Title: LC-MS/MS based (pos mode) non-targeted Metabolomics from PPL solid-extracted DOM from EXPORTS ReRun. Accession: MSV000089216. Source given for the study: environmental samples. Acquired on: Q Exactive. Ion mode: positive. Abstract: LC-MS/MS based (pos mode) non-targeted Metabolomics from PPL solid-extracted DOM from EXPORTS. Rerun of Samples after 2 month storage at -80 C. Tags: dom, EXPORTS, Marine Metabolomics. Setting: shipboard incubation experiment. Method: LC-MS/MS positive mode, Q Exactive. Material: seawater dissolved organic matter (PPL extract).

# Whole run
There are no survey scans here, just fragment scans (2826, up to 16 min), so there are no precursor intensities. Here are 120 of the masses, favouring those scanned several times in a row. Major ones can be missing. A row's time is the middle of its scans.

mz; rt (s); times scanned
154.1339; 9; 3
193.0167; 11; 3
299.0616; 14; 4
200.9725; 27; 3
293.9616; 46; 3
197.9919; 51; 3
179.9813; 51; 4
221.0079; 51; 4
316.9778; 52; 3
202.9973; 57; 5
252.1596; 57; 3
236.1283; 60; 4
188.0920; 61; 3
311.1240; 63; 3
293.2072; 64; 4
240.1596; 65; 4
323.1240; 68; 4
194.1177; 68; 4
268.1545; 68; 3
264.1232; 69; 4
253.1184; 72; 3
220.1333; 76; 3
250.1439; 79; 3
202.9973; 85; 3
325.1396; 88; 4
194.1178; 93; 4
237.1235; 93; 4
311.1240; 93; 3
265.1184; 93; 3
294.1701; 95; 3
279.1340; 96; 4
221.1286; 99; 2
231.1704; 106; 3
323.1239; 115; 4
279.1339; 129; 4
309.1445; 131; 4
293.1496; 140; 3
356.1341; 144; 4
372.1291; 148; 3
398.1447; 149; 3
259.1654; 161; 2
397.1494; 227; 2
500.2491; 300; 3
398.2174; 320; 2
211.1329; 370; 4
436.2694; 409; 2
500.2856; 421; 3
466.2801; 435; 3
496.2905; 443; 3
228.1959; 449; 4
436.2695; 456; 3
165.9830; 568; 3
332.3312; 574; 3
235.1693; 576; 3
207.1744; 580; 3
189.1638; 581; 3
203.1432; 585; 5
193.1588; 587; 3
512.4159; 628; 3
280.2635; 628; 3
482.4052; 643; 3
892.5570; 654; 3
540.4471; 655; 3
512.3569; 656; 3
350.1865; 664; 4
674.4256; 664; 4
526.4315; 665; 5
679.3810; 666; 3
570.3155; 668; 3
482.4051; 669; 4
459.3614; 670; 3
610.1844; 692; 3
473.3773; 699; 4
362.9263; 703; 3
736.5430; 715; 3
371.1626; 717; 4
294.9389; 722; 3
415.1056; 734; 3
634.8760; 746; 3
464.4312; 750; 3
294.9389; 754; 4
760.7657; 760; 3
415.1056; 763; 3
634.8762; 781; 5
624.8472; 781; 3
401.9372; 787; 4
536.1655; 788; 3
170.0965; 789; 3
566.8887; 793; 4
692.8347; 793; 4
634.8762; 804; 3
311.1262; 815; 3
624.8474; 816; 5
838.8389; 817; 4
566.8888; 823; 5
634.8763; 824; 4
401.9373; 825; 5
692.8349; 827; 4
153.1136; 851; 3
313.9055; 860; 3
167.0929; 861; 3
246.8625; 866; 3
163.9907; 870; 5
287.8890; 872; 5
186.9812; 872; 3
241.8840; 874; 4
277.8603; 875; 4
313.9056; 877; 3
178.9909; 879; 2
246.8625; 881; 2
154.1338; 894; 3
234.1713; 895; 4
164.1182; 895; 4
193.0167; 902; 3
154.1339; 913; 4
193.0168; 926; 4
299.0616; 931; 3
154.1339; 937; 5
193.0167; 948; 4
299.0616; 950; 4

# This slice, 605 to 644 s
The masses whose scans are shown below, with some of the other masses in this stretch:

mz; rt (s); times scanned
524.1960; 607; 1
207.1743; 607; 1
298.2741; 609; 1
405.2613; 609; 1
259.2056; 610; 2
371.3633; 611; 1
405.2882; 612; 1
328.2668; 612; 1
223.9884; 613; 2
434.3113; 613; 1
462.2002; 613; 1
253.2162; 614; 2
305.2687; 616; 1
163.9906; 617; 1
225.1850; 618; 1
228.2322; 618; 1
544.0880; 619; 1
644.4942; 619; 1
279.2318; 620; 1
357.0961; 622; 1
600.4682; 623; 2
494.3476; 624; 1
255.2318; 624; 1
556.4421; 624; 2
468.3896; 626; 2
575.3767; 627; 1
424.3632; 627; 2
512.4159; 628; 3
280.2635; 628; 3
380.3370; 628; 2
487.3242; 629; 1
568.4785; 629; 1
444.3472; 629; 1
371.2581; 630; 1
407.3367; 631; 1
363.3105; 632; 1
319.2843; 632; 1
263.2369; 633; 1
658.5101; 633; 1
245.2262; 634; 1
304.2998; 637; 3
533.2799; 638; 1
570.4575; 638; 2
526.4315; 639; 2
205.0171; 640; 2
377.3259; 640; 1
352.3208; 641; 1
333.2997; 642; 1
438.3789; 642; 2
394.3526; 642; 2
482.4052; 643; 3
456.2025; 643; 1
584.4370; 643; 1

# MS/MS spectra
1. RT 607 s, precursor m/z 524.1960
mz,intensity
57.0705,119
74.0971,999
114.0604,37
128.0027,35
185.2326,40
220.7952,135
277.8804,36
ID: Low-mass fragments fit 74.0971 C4H12N+. Ranked ion formulas (unconfirmed): C25H36NO7P2+ 0.12. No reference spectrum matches.

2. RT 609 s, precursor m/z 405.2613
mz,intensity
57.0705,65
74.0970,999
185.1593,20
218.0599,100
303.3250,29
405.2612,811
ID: Tentative composition C22H38NaO5+. This ion alone may not settle the call. Some main peaks are unassigned, so the spectrum may be mixed.

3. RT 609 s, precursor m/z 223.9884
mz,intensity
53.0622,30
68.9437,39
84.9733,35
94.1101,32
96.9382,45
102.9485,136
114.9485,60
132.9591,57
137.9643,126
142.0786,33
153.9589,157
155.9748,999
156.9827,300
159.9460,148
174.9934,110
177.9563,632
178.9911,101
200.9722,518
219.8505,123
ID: Likely inorganic or metal-containing ion.

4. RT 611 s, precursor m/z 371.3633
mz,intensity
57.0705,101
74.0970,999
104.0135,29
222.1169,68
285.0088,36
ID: Tentative composition C22H47N2O2+.
Peak formulas, by exact mass: 57.0705 = C4H9+ | 74.0970 = C4H12N+

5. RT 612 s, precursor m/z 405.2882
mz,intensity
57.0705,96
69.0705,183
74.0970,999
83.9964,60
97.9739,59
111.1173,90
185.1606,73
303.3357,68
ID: Low-mass fragments fit 111.1173 C8H15+, 74.0970 C4H12N+, 69.0705 C5H9+, 57.0705 C4H9+. Formula: undetermined. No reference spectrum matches.

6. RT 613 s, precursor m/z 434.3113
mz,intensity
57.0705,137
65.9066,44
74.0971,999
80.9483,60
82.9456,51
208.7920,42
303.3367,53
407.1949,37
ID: C22H44NO7+; most likely C22H43NO7 as [M+H]+. No structure assigned.
Peak formulas, by exact mass: 57.0705 = C4H9+ | 74.0971 = C4H12N+
Candidates for C22H40O7 [M+NH4]+, with the chance of each: Agaric Acid, CCCCCCCCCCCCCCCCC(C(=O)O)C(O)(CC(=O)O)C(=O)O, p=0.13 | none of these, p=0.87

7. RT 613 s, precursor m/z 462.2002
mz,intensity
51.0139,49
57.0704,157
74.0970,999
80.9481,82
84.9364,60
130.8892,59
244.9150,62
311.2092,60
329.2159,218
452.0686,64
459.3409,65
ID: Low-mass fragments fit 74.0970 C4H12N+, 57.0704 C4H9+. Formula: undetermined. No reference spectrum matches.

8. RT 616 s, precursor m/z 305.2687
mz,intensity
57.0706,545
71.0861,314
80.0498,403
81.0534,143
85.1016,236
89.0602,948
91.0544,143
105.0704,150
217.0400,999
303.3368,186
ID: Ion formula C17H37O4+; adduct and structure open. Class: Organooxygen compounds.
Peak formulas, by exact mass: 57.0706 = C4H9+ | 71.0861 = C5H11+ | 85.1016 = C6H13+ | 91.0544 = C7H7+ | 105.0704 = C8H9+

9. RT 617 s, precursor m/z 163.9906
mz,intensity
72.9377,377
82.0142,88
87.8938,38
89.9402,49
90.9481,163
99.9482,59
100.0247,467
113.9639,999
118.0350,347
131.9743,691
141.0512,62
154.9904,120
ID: Reads as iron adduct ion (FeC5H6N3+).

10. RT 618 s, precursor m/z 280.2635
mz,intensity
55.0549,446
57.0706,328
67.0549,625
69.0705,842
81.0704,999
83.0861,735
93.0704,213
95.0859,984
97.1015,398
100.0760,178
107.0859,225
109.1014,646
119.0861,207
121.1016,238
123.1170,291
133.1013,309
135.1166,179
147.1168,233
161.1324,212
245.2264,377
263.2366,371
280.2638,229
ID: Tentatively the lipid FA 18:2 amide (C18H33NO, [M+H]+).
Peak formulas, by exact mass: 55.0549 = C4H7+ | 57.0706 = C4H9+ | 67.0549 = C5H7+ | 69.0705 = C5H9+ | 81.0704 = C6H9+ | 83.0861 = C6H11+ | 93.0704 = C7H9+ | 95.0859 = C7H11+ | 97.1015 = C7H13+ | 100.0760 = C5H10NO+ | 107.0859 = C8H11+ | 109.1014 = C8H13+ | 119.0861 = C9H11+ | 121.1016 = C9H13+ | 123.1170 = C9H15+ | 133.1013 = C10H13+ | 135.1166 = C10H15+ | 147.1168 = C11H15+ | 245.2264 = C18H29+ | 280.2638 = C18H34NO+ (precursor)

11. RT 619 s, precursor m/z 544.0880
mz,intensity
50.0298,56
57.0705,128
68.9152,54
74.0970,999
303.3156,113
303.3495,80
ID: Low-mass fragments fit 74.0970 C4H12N+, 57.0705 C4H9+. Ranked ion formulas (unconfirmed): C28H18NO11+ 0.29. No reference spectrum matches.

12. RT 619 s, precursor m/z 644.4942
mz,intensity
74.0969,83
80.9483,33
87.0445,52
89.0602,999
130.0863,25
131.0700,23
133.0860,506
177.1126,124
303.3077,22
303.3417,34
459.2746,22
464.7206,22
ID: C32H70NO11+; most likely C32H66O11 as [M+NH4]+. No structure assigned. Class: Organooxygen compounds.
Peak formulas, by exact mass: 87.0445 = C4H7O2+ | 89.0602 = C4H9O2+ | 133.0860 = C6H13O3+ | 177.1126 = C8H17O4+
Candidates for C32H66O11 [M+NH4]+, with the chance of each: CCCCCCCCCCCCOCCOCCOCCOCCOCCOCCOCCOCCOCCOCCO, p=0.37 | CC(C)CC(C)CC(CC(C)C)OCCOCCOCCOCCOCCOCCOCCOCCOCCOCCO, p=0.06 | CCCCCCCCCCC(C)OCCOCCOCCOCCOCCOCCOCCOCCOCCOCCO (in silico), p=0.04 | none of these, p=0.53

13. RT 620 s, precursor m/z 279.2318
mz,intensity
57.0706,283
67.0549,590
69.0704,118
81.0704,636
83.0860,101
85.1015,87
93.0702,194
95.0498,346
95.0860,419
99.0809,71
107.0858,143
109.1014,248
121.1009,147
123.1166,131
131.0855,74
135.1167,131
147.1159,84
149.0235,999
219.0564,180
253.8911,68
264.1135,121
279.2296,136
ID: Ion formula C18H31O2+; adduct and structure open. Class: Fatty Acyls.
Peak formulas, by exact mass: 57.0706 = C4H9+ | 67.0549 = C5H7+ | 69.0704 = C5H9+ | 81.0704 = C6H9+ | 83.0860 = C6H11+ | 85.1015 = C6H13+ | 93.0702 = C7H9+ | 95.0498 = C6H7O+ | 95.0860 = C7H11+ | 99.0809 = C6H11O+ | 107.0858 = C8H11+ | 109.1014 = C8H13+ | 121.1009 = C9H13+ | 123.1166 = C9H15+ | 131.0855 = C10H11+ | 135.1167 = C10H15+ | 279.2296 = C18H31O2+ (precursor)

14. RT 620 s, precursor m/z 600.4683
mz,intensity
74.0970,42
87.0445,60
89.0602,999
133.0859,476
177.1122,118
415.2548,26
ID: Likely Polidocanol, CCCCCCCCCCCCOCCOCCOCCOCCOCCOCCOCCOCCOCCO or a close isomer (C30H62O10, [M+NH4]+). Class: Organooxygen compounds.
Peak formulas, by exact mass: 87.0445 = C4H7O2+ | 89.0602 = C4H9O2+ | 133.0859 = C6H13O3+ | 177.1122 = C8H17O4+

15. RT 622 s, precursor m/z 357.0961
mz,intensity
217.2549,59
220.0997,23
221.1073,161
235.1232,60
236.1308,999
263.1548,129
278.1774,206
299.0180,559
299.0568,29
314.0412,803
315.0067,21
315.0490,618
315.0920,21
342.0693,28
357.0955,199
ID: Tentative composition C19H22BrN2+.
Peak formulas, by exact mass: 221.1073 = C15H13N2+ | 235.1232 = C16H15N2+ | 236.1308 = C16H16N2+• | 263.1548 = C18H19N2+ | 299.0180 = C15H12BrN2+ | 357.0955 = C19H22BrN2+ (precursor)

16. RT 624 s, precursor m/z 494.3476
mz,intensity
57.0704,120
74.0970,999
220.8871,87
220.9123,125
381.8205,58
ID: Tentative composition C28H48NO6+.
Peak formulas, by exact mass: 57.0704 = C4H9+ | 74.0970 = C4H12N+

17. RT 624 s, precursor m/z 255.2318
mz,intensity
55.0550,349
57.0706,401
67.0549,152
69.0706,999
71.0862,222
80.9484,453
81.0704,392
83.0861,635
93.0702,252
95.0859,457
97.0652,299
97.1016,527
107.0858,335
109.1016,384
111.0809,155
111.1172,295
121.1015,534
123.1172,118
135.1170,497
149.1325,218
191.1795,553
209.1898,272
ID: Ion formula C16H31O2+; adduct and structure open.
Peak formulas, by exact mass: 55.0550 = C4H7+ | 57.0706 = C4H9+ | 67.0549 = C5H7+ | 69.0706 = C5H9+ | 71.0862 = C5H11+ | 81.0704 = C6H9+ | 83.0861 = C6H11+ | 93.0702 = C7H9+ | 95.0859 = C7H11+ | 97.0652 = C6H9O+ | 97.1016 = C7H13+ | 107.0858 = C8H11+ | 109.1016 = C8H13+ | 111.0809 = C7H11O+ | 111.1172 = C8H15+ | 121.1015 = C9H13+ | 123.1172 = C9H15+ | 135.1170 = C10H15+ | 191.1795 = C14H23+ | 209.1898 = C14H25O+

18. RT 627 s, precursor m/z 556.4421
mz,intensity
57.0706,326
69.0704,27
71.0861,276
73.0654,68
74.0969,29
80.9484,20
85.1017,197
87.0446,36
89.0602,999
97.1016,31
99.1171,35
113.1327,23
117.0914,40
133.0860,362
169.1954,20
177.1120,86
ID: Likely Octaethylene glycol monododecyl ether, CCCCCCCCCCCCOCCOCCOCCOCCOCCOCCOCCOCCO or a close isomer (C28H58O9, [M+NH4]+). Class: Organooxygen compounds.
Peak formulas, by exact mass: 57.0706 = C4H9+ | 71.0861 = C5H11+ | 73.0654 = C4H9O+ | 85.1017 = C6H13+ | 89.0602 = C4H9O2+ | 133.0860 = C6H13O3+ | 177.1120 = C8H17O4+

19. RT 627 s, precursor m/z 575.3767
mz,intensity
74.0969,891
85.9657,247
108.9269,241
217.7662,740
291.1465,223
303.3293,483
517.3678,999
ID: Ion formula C28H56NaO10+; adduct and structure open. This ion alone may not settle the call.

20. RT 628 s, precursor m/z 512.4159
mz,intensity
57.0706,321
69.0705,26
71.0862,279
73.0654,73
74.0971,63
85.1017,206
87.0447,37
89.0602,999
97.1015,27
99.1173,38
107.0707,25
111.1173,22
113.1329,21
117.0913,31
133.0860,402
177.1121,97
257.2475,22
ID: Tentatively Dodecylheptaglycol, CCCCCCCCCCCCOCCOCCOCCOCCOCCOCCOCCO or a related isomer (C26H54O8, [M+NH4]+). Class: Organooxygen compounds.
Peak formulas, by exact mass: 57.0706 = C4H9+ | 71.0862 = C5H11+ | 73.0654 = C4H9O+ | 85.1017 = C6H13+ | 89.0602 = C4H9O2+ | 133.0860 = C6H13O3+ | 177.1121 = C8H17O4+

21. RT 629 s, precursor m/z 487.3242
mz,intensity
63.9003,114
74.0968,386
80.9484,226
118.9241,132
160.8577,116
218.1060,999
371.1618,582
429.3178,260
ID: Tentative composition C24H48NaO8+. A better scan would help confirm this.

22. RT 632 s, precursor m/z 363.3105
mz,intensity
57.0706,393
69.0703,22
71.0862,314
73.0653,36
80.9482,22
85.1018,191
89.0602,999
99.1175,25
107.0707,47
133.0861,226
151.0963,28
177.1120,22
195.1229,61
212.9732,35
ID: Level 2: 3,6,9,12-Tetraoxatetracosan-1-ol | C20H42O5 | [M+H]+ | CCCCCCCCCCCCOCCOCCOCCOCCO Branching and double-bond position are not determined by this spectrum.
Peak formulas, by exact mass: 57.0706 = C4H9+ | 69.0703 = C5H9+ | 71.0862 = C5H11+ | 73.0653 = C4H9O+ | 85.1018 = C6H13+ | 99.1175 = C7H15+ | 107.0707 = C4H11O3+ | 151.0963 = C6H15O4+ | 195.1229 = C8H19O5+

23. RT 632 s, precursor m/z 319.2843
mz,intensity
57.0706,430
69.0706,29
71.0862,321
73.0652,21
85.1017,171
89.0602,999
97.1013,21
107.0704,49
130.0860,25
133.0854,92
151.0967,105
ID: [M+H]+, C18H38O4, CCCCCCCCCCCCOCCOCCOCCO, Triethylene Glycol Monododecyl Ether [level 2] The spectrum does not place double bonds or branches.
Peak formulas, by exact mass: 57.0706 = C4H9+ | 71.0862 = C5H11+ | 73.0652 = C4H9O+ | 85.1017 = C6H13+ | 97.1013 = C7H13+ | 107.0704 = C4H11O3+ | 151.0967 = C6H15O4+

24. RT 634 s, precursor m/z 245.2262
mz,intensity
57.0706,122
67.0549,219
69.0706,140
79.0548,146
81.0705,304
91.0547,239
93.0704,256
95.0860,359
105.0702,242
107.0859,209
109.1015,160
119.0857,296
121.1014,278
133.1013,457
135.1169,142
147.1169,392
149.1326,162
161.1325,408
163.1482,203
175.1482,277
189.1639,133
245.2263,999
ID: Ion formula C18H29+; adduct and structure open.
Peak formulas, by exact mass: 57.0706 = C4H9+ | 67.0549 = C5H7+ | 69.0706 = C5H9+ | 79.0548 = C6H7+ | 81.0705 = C6H9+ | 91.0547 = C7H7+ | 93.0704 = C7H9+ | 95.0860 = C7H11+ | 105.0702 = C8H9+ | 107.0859 = C8H11+ | 109.1015 = C8H13+ | 119.0857 = C9H11+ | 121.1014 = C9H13+ | 133.1013 = C10H13+ | 135.1169 = C10H15+ | 147.1169 = C11H15+ | 149.1326 = C11H17+ | 161.1325 = C12H17+ | 163.1482 = C12H19+ | 175.1482 = C13H19+ | 189.1639 = C14H21+ | 245.2263 = C18H29+ (precursor)

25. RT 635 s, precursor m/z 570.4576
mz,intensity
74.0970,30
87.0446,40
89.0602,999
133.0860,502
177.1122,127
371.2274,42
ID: C29H64NO9+; most likely C29H60O9 as [M+NH4]+. No structure assigned. Class: Organooxygen compounds.
Peak formulas, by exact mass: 89.0602 = C4H9O2+ | 133.0860 = C6H13O3+ | 177.1122 = C8H17O4+
Candidates for C29H60O9 [M+NH4]+, with the chance of each: CCCCCCCCCCCC(C)OCCOCCOCCOCCOCCOCCOCCOCCO, p=0.26 | CCCCCCCCCCCCCOCCOCCOCCOCCOCCOCCOCCOCCO, p=0.14 | CCCCCCCCCCC(CC)OCCOCCOCCOCCOCCOCCOCCOCCO (in silico), p=0.04 | CCCCCCC(CCCCCC)OCCOCCOCCOCCOCCOCCOCCOCCO (in silico), p=0.03 | none of these, p=0.53

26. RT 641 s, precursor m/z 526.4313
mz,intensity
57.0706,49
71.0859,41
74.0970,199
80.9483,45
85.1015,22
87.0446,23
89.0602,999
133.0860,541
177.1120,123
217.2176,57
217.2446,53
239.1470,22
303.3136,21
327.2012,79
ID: C27H60NO8+; most likely C27H56O8 as [M+NH4]+. No structure assigned. Class: Organooxygen compounds.
Peak formulas, by exact mass: 57.0706 = C4H9+ | 71.0859 = C5H11+ | 217.2176 = C13H29O2+ | 327.2012 = C14H31O8+
Candidates for C27H56O8 [M+NH4]+, with the chance of each: CCCCCCCCCCCCCOCCOCCOCCOCCOCCOCCOCCO, p=0.19 | CCCCCCCCCCCC(C)OCCOCCOCCOCCOCCOCCOCCO (in silico), p=0.10 | none of these, p=0.71

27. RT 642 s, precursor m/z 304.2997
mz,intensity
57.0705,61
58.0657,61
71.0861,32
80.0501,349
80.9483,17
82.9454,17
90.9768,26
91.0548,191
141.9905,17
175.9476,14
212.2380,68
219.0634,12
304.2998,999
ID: Ion formula C21H38N+; adduct and structure open.
Peak formulas, by exact mass: 57.0705 = C4H9+ | 58.0657 = C3H8N+ | 71.0861 = C5H11+ | 80.0501 = C5H6N+ | 91.0548 = C7H7+ | 212.2380 = C14H30N+ | 304.2998 = C21H38N+ (precursor)

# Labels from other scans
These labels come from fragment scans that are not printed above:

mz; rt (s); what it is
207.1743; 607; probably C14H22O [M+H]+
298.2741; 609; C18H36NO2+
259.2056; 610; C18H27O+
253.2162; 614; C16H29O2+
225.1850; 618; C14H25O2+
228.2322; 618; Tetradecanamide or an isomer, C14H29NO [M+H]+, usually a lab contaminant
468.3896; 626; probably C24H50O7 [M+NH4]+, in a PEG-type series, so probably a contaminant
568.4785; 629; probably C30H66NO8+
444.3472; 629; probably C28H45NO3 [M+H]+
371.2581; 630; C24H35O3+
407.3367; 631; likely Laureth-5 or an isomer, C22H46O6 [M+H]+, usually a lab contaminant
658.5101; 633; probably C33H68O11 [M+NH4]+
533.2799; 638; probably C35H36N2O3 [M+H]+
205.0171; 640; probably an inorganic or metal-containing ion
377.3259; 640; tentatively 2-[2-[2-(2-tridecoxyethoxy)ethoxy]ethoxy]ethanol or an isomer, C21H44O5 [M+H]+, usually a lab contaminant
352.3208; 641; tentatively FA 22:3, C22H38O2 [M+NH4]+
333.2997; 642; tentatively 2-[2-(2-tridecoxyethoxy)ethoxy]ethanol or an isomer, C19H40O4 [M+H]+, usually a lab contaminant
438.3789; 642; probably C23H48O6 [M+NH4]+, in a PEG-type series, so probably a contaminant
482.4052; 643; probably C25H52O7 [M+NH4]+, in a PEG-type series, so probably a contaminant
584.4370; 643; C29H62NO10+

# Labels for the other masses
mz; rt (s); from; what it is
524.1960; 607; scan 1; not assigned
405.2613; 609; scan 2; tentatively C22H38NaO5+ (the spectrum may be mixed)
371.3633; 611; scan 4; tentatively C22H47N2O2+
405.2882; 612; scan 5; not assigned
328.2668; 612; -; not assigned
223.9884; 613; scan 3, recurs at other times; probably an inorganic or metal-containing ion (perhaps background, or a peak's tail)
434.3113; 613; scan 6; probably C22H43NO7 [M+H]+
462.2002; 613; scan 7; not assigned
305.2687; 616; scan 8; C17H37O4+
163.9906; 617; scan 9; probably an iron adduct ion
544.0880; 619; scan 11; not assigned
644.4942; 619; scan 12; probably C32H66O11 [M+NH4]+, in a PEG-type series, so probably a contaminant
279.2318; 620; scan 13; C18H31O2+
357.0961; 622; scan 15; tentatively C19H22BrN2+
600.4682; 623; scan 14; likely Polidocanol or an isomer, C30H62O10 [M+NH4]+, usually a lab contaminant
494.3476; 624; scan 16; tentatively C28H48NO6+
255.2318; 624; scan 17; C16H31O2+
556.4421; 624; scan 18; likely Octaethylene glycol monododecyl ether or an isomer, C28H58O9 [M+NH4]+, usually a lab contaminant
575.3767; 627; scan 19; probably C28H56NaO10+
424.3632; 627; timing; probably [M+NH4]+ of the molecule that gives 407.3367 (likely Laureth-5 or an isomer), usually a lab contaminant
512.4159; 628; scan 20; tentatively Dodecylheptaglycol or an isomer, C26H54O8 [M+NH4]+, usually a lab contaminant
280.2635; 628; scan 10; tentatively FA 18:2 amide, C18H33NO [M+H]+
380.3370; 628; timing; probably [M+NH4]+ of the molecule that gives 363.3105 (putatively 3,6,9,12-Tetraoxatetracosan-1-ol or an isomer), usually a lab contaminant
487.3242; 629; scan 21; tentatively C24H48NaO8+
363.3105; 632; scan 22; putatively 3,6,9,12-Tetraoxatetracosan-1-ol or an isomer, C20H42O5 [M+H]+, usually a lab contaminant
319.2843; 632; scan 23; putatively Triethylene Glycol Monododecyl Ether or an isomer, C18H38O4 [M+H]+, usually a lab contaminant
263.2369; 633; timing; probably [M+H-NH3]+ of the molecule that gives 280.2635 (tentatively FA 18:2 amide)
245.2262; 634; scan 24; C18H29+
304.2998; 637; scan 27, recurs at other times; C21H38N+ (perhaps background, or a peak's tail)
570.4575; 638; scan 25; probably C29H60O9 [M+NH4]+, in a PEG-type series, so probably a contaminant
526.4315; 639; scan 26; probably C27H56O8 [M+NH4]+, in a PEG-type series, so probably a contaminant
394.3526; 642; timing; probably [M+NH4]+ of the molecule that gives 377.3259 (C21H44O5), usually a lab contaminant
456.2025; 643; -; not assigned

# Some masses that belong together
- At 628 s, 2 masses probably come from one molecule, tentatively FA 18:2 amide (C18H33NO): 280.2635 [M+H]+ and 263.2369 [M+H-NH3]+.
- At 631 s, 2 masses probably come from one molecule, likely Laureth-5 or an isomer (C22H46O6), usually a lab contaminant: 407.3367 [M+H]+ and 424.3632 [M+NH4]+.
- At 632 s, 2 masses probably come from one molecule, putatively 3,6,9,12-Tetraoxatetracosan-1-ol or an isomer (C20H42O5), usually a lab contaminant: 363.3105 [M+H]+ and 380.3370 [M+NH4]+.
- At 640 s, 2 masses probably come from one molecule, tentatively 2-[2-[2-(2-tridecoxyethoxy)ethoxy]ethoxy]ethanol or an isomer (C21H44O5), usually a lab contaminant: 377.3259 [M+H]+ and 394.3526 [M+NH4]+.